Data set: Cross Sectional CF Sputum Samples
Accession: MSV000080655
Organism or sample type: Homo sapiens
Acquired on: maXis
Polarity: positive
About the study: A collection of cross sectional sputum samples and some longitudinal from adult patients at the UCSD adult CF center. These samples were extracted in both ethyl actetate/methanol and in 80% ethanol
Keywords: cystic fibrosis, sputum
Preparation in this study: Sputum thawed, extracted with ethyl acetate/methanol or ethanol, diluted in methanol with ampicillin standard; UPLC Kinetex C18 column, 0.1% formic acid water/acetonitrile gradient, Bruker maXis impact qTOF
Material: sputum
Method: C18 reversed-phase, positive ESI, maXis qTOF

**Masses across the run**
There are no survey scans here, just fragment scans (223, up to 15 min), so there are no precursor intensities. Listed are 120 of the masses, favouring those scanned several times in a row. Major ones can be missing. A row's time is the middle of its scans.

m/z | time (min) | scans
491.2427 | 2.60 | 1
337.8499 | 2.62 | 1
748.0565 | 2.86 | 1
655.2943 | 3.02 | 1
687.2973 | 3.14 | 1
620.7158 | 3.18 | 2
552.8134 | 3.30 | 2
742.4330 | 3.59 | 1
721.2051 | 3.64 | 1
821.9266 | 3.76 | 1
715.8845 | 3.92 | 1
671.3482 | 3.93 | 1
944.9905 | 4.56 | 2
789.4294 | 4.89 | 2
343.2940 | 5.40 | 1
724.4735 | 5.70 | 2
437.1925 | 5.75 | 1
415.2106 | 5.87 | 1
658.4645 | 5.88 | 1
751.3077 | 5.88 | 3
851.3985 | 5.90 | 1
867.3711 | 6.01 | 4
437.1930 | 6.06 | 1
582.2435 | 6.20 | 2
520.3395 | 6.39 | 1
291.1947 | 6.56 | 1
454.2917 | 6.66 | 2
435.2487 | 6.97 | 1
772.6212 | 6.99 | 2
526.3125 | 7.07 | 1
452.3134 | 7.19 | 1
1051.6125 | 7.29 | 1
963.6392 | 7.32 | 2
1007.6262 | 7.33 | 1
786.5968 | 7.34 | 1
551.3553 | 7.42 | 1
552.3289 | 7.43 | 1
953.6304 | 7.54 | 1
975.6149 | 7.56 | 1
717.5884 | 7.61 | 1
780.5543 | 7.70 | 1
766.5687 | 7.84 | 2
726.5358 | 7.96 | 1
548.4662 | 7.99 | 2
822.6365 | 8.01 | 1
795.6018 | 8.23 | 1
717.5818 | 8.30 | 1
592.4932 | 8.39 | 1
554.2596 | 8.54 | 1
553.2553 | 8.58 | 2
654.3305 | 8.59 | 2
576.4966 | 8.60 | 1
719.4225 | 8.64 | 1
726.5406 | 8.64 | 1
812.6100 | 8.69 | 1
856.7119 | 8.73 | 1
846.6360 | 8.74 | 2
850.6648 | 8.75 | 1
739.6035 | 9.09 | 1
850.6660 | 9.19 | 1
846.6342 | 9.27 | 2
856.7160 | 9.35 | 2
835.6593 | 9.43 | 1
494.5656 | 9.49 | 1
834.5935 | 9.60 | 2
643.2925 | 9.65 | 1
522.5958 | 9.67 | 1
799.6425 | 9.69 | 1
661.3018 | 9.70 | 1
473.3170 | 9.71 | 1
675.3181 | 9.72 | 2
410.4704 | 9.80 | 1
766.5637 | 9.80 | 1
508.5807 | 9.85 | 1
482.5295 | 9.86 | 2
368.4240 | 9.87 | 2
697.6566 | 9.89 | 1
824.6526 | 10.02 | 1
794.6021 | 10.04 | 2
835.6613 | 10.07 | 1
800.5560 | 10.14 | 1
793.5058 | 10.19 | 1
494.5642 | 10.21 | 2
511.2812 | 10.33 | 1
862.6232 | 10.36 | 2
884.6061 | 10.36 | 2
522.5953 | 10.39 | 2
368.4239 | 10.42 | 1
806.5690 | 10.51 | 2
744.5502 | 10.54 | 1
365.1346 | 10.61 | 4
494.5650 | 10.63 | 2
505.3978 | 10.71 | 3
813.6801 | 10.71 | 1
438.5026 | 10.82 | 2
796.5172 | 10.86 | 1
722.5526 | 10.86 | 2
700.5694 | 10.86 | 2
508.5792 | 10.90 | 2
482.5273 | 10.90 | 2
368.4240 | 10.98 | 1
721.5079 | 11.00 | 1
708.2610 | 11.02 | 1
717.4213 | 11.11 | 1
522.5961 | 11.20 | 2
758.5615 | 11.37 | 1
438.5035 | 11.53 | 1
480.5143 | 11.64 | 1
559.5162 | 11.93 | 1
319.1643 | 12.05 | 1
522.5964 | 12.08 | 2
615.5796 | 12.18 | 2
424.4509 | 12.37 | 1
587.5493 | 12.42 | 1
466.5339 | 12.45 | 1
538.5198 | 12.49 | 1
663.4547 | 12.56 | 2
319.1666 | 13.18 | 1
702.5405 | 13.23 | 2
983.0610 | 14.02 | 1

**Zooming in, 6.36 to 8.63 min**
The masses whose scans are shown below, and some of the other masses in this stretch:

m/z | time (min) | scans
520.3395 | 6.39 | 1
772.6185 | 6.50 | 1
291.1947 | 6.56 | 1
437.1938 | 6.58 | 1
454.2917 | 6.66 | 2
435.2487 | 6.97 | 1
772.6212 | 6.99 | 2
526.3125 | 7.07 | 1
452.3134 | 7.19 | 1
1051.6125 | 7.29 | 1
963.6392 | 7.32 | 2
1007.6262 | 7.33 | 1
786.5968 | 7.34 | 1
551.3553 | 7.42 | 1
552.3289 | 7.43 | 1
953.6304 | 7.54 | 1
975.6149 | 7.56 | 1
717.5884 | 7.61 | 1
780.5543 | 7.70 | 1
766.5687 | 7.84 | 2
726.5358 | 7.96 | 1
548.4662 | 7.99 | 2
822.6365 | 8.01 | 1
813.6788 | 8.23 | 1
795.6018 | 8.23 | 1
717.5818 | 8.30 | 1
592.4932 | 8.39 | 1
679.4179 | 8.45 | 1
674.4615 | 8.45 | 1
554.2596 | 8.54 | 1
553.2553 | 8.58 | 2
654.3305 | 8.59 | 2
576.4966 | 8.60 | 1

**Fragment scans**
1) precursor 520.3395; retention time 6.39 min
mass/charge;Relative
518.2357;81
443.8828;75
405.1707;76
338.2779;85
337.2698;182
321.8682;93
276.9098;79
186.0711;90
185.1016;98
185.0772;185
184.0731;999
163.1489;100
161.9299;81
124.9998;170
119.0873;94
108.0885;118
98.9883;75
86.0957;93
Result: C26H51NO7P+; most likely C26H50NO7P as [M+H]+. No structure assigned. Class: Glycerophospholipids.
Peak assignments:
  86.0957 = C5H12N+
  124.9998 = C2H6O4P+
  163.1489 = C12H19+

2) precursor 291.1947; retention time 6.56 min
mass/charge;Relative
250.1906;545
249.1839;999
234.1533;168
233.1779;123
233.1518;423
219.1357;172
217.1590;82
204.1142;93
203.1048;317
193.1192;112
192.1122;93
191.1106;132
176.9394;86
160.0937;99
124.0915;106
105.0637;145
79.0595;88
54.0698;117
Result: Ion formula C18H27O3+; adduct and structure open. This scan alone may not settle the call.

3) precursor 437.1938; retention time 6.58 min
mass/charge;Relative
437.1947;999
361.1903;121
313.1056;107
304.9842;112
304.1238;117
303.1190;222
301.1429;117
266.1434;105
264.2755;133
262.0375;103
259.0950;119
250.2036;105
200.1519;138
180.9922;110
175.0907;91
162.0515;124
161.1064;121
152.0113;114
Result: Best ion formula, uncertain: C24H30NaO6+. This scan alone may not settle the call.

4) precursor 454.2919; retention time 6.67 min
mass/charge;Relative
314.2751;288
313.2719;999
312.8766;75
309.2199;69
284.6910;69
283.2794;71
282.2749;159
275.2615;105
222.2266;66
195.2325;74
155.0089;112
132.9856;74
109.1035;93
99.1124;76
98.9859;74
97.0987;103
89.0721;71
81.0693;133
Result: Lipid: LPE 16:0 (C21H44NO7P, [M+H]+).
Peak assignments:
  81.0693 = C6H9+
  275.2615 = C19H33N+•
  309.2199 = C15H34O4P+
  313.2719 = C19H37O3+

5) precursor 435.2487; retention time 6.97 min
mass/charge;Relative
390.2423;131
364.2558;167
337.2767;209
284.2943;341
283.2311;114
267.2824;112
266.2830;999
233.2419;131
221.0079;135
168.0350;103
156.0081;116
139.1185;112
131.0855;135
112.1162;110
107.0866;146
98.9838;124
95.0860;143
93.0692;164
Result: Best ion formula, uncertain: C21H40O7P+.

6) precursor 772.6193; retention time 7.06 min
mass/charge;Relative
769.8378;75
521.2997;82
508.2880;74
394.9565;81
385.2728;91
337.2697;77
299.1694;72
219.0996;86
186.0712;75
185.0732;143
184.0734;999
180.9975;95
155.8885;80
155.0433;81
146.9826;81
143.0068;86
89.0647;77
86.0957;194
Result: C44H87NO7P+; most likely C44H86NO7P as [M+H]+. No structure assigned.
Peak assignments:
  86.0957 = C5H12N+

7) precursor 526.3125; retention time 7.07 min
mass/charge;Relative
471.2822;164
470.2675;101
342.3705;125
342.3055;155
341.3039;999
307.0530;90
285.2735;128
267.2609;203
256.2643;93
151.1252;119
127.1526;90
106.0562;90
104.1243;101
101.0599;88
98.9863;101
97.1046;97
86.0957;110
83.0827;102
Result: A weak lead: LPS 18:0, C24H48NO9P, [M+H]+.
Peak assignments:
  86.0957 = C5H12N+
  101.0599 = C5H9O2+
  256.2643 = C16H34NO+
  341.3039 = C21H41O3+

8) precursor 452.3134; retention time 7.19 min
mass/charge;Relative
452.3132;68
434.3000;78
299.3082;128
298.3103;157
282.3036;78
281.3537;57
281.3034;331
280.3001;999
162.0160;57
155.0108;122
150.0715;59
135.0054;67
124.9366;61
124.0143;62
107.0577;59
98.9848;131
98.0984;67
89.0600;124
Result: Probably LPE O-17:1, C22H46NO6P, as [M+H]+.
Peak assignments:
  98.9848 = H4O4P+
  155.0108 = C3H8O5P+
  162.0160 = CH9NO6P+
  280.3001 = C19H38N+
  298.3103 = C19H40NO+
  434.3000 = C22H45NO5P+
  452.3132 = C22H47NO6P+ (precursor)

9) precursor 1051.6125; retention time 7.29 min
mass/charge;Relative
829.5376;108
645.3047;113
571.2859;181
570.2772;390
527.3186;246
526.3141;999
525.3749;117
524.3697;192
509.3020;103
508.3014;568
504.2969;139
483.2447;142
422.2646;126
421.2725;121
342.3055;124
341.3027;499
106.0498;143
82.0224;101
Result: Best ion formula, uncertain: C48H97N2O18P2+. Another ion of the same compound would help confirm this. Much of the strong signal is not assigned to this ion.

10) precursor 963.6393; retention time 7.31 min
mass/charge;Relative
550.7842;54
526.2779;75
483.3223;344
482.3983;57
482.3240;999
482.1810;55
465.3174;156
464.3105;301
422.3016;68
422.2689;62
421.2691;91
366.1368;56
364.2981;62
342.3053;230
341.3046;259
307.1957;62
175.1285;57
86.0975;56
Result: Best ion formula, uncertain: C46H97N2O14P2+. This scan alone may not settle the call.
Peak assignments:
  86.0975 = C5H12N+
  341.3046 = C21H41O3+
  422.3016 = C21H45NO5P+

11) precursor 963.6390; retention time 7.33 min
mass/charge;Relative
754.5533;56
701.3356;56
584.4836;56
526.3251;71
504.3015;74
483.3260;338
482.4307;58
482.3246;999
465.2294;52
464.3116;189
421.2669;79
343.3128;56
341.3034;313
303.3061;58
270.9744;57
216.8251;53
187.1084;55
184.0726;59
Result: Best ion formula, uncertain: C46H97N2O14P2+. This scan alone may not settle the call.
Peak assignments:
  187.1084 = C8H15N2O3+
  303.3061 = C22H39+
  341.3034 = C21H41O3+
  464.3116 = C23H47NO6P+
  754.5533 = C39H82NO8P2+

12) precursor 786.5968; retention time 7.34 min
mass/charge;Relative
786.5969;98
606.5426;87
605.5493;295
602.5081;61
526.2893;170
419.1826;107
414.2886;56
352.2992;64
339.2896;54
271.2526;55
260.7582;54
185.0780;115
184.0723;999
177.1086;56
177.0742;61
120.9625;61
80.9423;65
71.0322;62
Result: Lipid: PC 36:2 (C44H84NO8P, [M+H]+).
Peak assignments:
  339.2896 = C21H39O3+
  605.5493 = C39H73O4+
  606.5426 = C38H72NO4+
  786.5969 = C44H85NO8P+ (precursor)

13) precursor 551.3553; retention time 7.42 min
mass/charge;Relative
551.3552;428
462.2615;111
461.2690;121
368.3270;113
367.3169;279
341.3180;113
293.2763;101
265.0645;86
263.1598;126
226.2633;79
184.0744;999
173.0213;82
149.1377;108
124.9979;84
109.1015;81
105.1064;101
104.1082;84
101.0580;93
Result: Fragments with one fitting formula: 109.1015 C8H13+. No confident formula. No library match.

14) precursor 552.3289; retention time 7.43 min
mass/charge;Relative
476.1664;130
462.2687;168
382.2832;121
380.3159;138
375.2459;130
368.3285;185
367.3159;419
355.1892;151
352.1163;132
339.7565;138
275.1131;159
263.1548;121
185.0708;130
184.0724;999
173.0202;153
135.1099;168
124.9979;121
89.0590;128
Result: Best ion formula, uncertain: C26H51NO9P+.
Peak assignments:
  89.0590 = C4H9O2+
  173.0202 = C3H10O6P+
  352.1163 = C13H23NO8P+
  355.1892 = C15H32O7P+
  380.3159 = C23H42NO3+

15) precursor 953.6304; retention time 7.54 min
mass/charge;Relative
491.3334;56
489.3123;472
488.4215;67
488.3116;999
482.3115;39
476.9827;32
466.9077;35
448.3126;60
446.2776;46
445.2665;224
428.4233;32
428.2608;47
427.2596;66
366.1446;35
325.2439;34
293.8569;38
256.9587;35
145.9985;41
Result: A weak lead: LPE O-18:1, C23H48NO6P, [2M+Na]+. Another ion of the same compound would help confirm this.
Peak assignments:
  145.9985 = C2H6NNaO3P+

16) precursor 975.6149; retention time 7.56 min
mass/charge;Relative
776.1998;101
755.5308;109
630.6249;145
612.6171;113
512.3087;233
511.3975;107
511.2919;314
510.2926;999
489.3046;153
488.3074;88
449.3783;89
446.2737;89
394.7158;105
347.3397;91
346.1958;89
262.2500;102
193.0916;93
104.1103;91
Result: [M+NH4]+ of C53H83NO14; best candidate, uncertain: 001, RAD, COC1CC2CCC(C)C(O)(O2)C(=O)C(=O)N2CCCCC2C(=O)OC(C(C)CC2CCC(OCCO)C(OC)C2)CC(=O)C(C)C=C(C)C(O)C(OC)C(=O)C(C)CC(C)C=CC=CC=C1C.
Peak assignments:
  347.3397 = C23H43N2+
  446.2737 = C22H40NO8+
  449.3783 = C32H49O+
  488.3074 = C21H46NO11+
  510.2926 = C23H44NO11+
Structure candidates for C53H83NO14 [M+NH4]+, most likely first:
  001, RAD, COC1CC2CCC(C)C(O)(O2)C(=O)C(=O)N2CCCCC2C(=O)OC(C(C)CC2CCC(OCCO)C(OC)C2)CC(=O)C(C)C=C(C)C(O)C(OC)C(=O)C(C)CC(C)C=CC=CC=C1C (56%)
  none of these (44%)

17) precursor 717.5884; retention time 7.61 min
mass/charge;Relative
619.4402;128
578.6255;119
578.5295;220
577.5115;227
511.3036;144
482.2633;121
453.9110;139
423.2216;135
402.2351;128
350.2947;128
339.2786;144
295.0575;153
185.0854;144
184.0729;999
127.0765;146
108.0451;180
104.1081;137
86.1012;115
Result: Lipid: SM 35:1;O2 (C40H81N2O6P, [M+H]+).
Peak assignments:
  108.0451 = C6H6NO+
  578.6255 = C39H80NO+

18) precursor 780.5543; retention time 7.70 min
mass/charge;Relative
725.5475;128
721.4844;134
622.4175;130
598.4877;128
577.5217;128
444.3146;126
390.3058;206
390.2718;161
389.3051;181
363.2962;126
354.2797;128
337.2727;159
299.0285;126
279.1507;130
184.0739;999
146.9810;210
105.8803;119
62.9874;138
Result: Probably PC 36:5, C44H78NO8P, as [M+H]+.
Peak assignments:
  337.2727 = C21H37O3+
  354.2797 = C24H36NO+
  389.3051 = C25H41O3+
  721.4844 = C41H70O8P+
  725.5475 = C42H78O7P+

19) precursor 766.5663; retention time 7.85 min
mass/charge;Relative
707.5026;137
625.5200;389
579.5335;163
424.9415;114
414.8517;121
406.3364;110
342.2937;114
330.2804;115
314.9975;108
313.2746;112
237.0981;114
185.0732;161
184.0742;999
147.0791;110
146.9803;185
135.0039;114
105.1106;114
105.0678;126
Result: No confident formula. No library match.

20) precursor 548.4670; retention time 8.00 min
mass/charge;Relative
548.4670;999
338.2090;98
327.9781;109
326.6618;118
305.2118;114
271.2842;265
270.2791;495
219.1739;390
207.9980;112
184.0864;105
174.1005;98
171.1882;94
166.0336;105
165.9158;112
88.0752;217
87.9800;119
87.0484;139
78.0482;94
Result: Fragments with one fitting formula: 88.0752 C4H10NO+. No confident formula. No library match.

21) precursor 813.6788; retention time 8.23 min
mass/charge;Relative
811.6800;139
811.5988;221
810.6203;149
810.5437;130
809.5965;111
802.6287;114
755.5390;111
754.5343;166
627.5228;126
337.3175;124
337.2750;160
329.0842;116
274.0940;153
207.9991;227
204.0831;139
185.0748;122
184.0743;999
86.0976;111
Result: Ion formula C47H94N2O6P+; adduct and structure open. This scan alone may not settle the call.

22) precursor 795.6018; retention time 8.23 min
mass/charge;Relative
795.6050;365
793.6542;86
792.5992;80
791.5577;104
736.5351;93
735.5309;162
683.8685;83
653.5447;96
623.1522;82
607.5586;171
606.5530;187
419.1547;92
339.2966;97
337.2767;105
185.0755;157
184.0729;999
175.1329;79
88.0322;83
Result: A weak lead: SM 40:5;O3, C45H83N2O7P, [M+H]+.
Peak assignments:
  175.1329 = C9H19O3+
  735.5309 = C43H76O7P+
  795.6050 = C45H84N2O7P+ (precursor)

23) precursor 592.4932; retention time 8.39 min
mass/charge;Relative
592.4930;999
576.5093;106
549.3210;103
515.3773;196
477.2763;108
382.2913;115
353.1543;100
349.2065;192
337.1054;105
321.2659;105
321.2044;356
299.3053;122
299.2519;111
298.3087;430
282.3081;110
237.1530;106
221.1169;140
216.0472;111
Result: Best ion formula, uncertain: C36H66NO5+.

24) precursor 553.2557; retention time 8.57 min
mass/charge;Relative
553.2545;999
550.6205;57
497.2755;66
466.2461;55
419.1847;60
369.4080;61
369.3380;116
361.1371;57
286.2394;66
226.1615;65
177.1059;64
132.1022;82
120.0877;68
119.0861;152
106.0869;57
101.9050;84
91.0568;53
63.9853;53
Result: Fragments with one fitting formula: 119.0861 C9H11+, 106.0869 C4H12NO2+. No confident formula. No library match.

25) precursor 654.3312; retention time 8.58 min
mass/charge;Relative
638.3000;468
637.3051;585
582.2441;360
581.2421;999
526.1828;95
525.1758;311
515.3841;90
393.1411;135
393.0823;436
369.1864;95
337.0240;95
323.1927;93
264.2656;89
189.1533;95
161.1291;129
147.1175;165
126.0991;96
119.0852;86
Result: Best ion formula, uncertain: C33H54NO8P2+. This spectrum alone may not be enough to confirm it.
Peak assignments:
  119.0852 = C9H11+
  147.1175 = C11H15+
  581.2421 = C29H43O8P2+
  637.3051 = C33H51O8P2+
  638.3000 = C32H50NO8P2+

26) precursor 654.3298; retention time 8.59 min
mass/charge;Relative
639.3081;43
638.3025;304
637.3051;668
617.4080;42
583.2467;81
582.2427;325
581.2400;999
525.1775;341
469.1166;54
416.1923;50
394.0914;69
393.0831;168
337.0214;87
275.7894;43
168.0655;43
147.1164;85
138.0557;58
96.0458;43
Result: Best ion formula, uncertain: C33H54NO8P2+. This spectrum alone may not be enough to confirm it.
Peak assignments:
  147.1164 = C11H15+
  168.0655 = C8H10NO3+
  469.1166 = C21H27O8P2+
  525.1775 = C25H35O8P2+
  581.2400 = C29H43O8P2+
  637.3051 = C33H51O8P2+
  638.3025 = C32H50NO8P2+

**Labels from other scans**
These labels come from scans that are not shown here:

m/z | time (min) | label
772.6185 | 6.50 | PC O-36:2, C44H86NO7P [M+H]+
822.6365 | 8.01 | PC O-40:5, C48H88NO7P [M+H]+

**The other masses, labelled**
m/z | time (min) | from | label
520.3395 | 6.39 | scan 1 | probably C26H50NO7P [M+H]+
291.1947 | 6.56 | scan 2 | probably C18H27O3+
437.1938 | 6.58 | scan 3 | tentatively C24H30NaO6+
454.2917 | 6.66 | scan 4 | LPE 16:0, C21H44NO7P [M+H]+
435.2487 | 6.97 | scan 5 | tentatively C21H40O7P+
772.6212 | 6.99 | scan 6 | probably C44H86NO7P [M+H]+
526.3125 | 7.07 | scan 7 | tentatively LPS 18:0, C24H48NO9P [M+H]+
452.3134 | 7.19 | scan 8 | likely LPE O-17:1, C22H46NO6P [M+H]+
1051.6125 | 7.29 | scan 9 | tentatively C48H97N2O18P2+ (the spectrum may be mixed)
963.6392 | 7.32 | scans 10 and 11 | tentatively C46H97N2O14P2+
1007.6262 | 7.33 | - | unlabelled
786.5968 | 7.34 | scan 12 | PC 36:2, C44H84NO8P [M+H]+
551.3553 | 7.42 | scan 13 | unlabelled
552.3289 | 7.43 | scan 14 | tentatively C26H51NO9P+
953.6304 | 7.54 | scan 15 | tentatively LPE O-18:1, C23H48NO6P [2M+Na]+
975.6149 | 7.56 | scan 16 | tentatively 001, RAD, C53H83NO14 [M+NH4]+
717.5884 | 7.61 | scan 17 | SM 35:1;O2, C40H81N2O6P [M+H]+
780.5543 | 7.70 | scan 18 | likely PC 36:5, C44H78NO8P [M+H]+
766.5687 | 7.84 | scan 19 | unlabelled
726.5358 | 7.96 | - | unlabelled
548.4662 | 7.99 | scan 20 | unlabelled
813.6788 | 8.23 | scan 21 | probably C47H94N2O6P+
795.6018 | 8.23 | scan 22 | tentatively SM 40:5;O3, C45H83N2O7P [M+H]+
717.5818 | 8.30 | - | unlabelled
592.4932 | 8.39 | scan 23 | tentatively C36H66NO5+
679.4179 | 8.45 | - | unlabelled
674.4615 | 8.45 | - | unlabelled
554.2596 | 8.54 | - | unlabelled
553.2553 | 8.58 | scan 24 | unlabelled
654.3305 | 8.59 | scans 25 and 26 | tentatively C33H54NO8P2+
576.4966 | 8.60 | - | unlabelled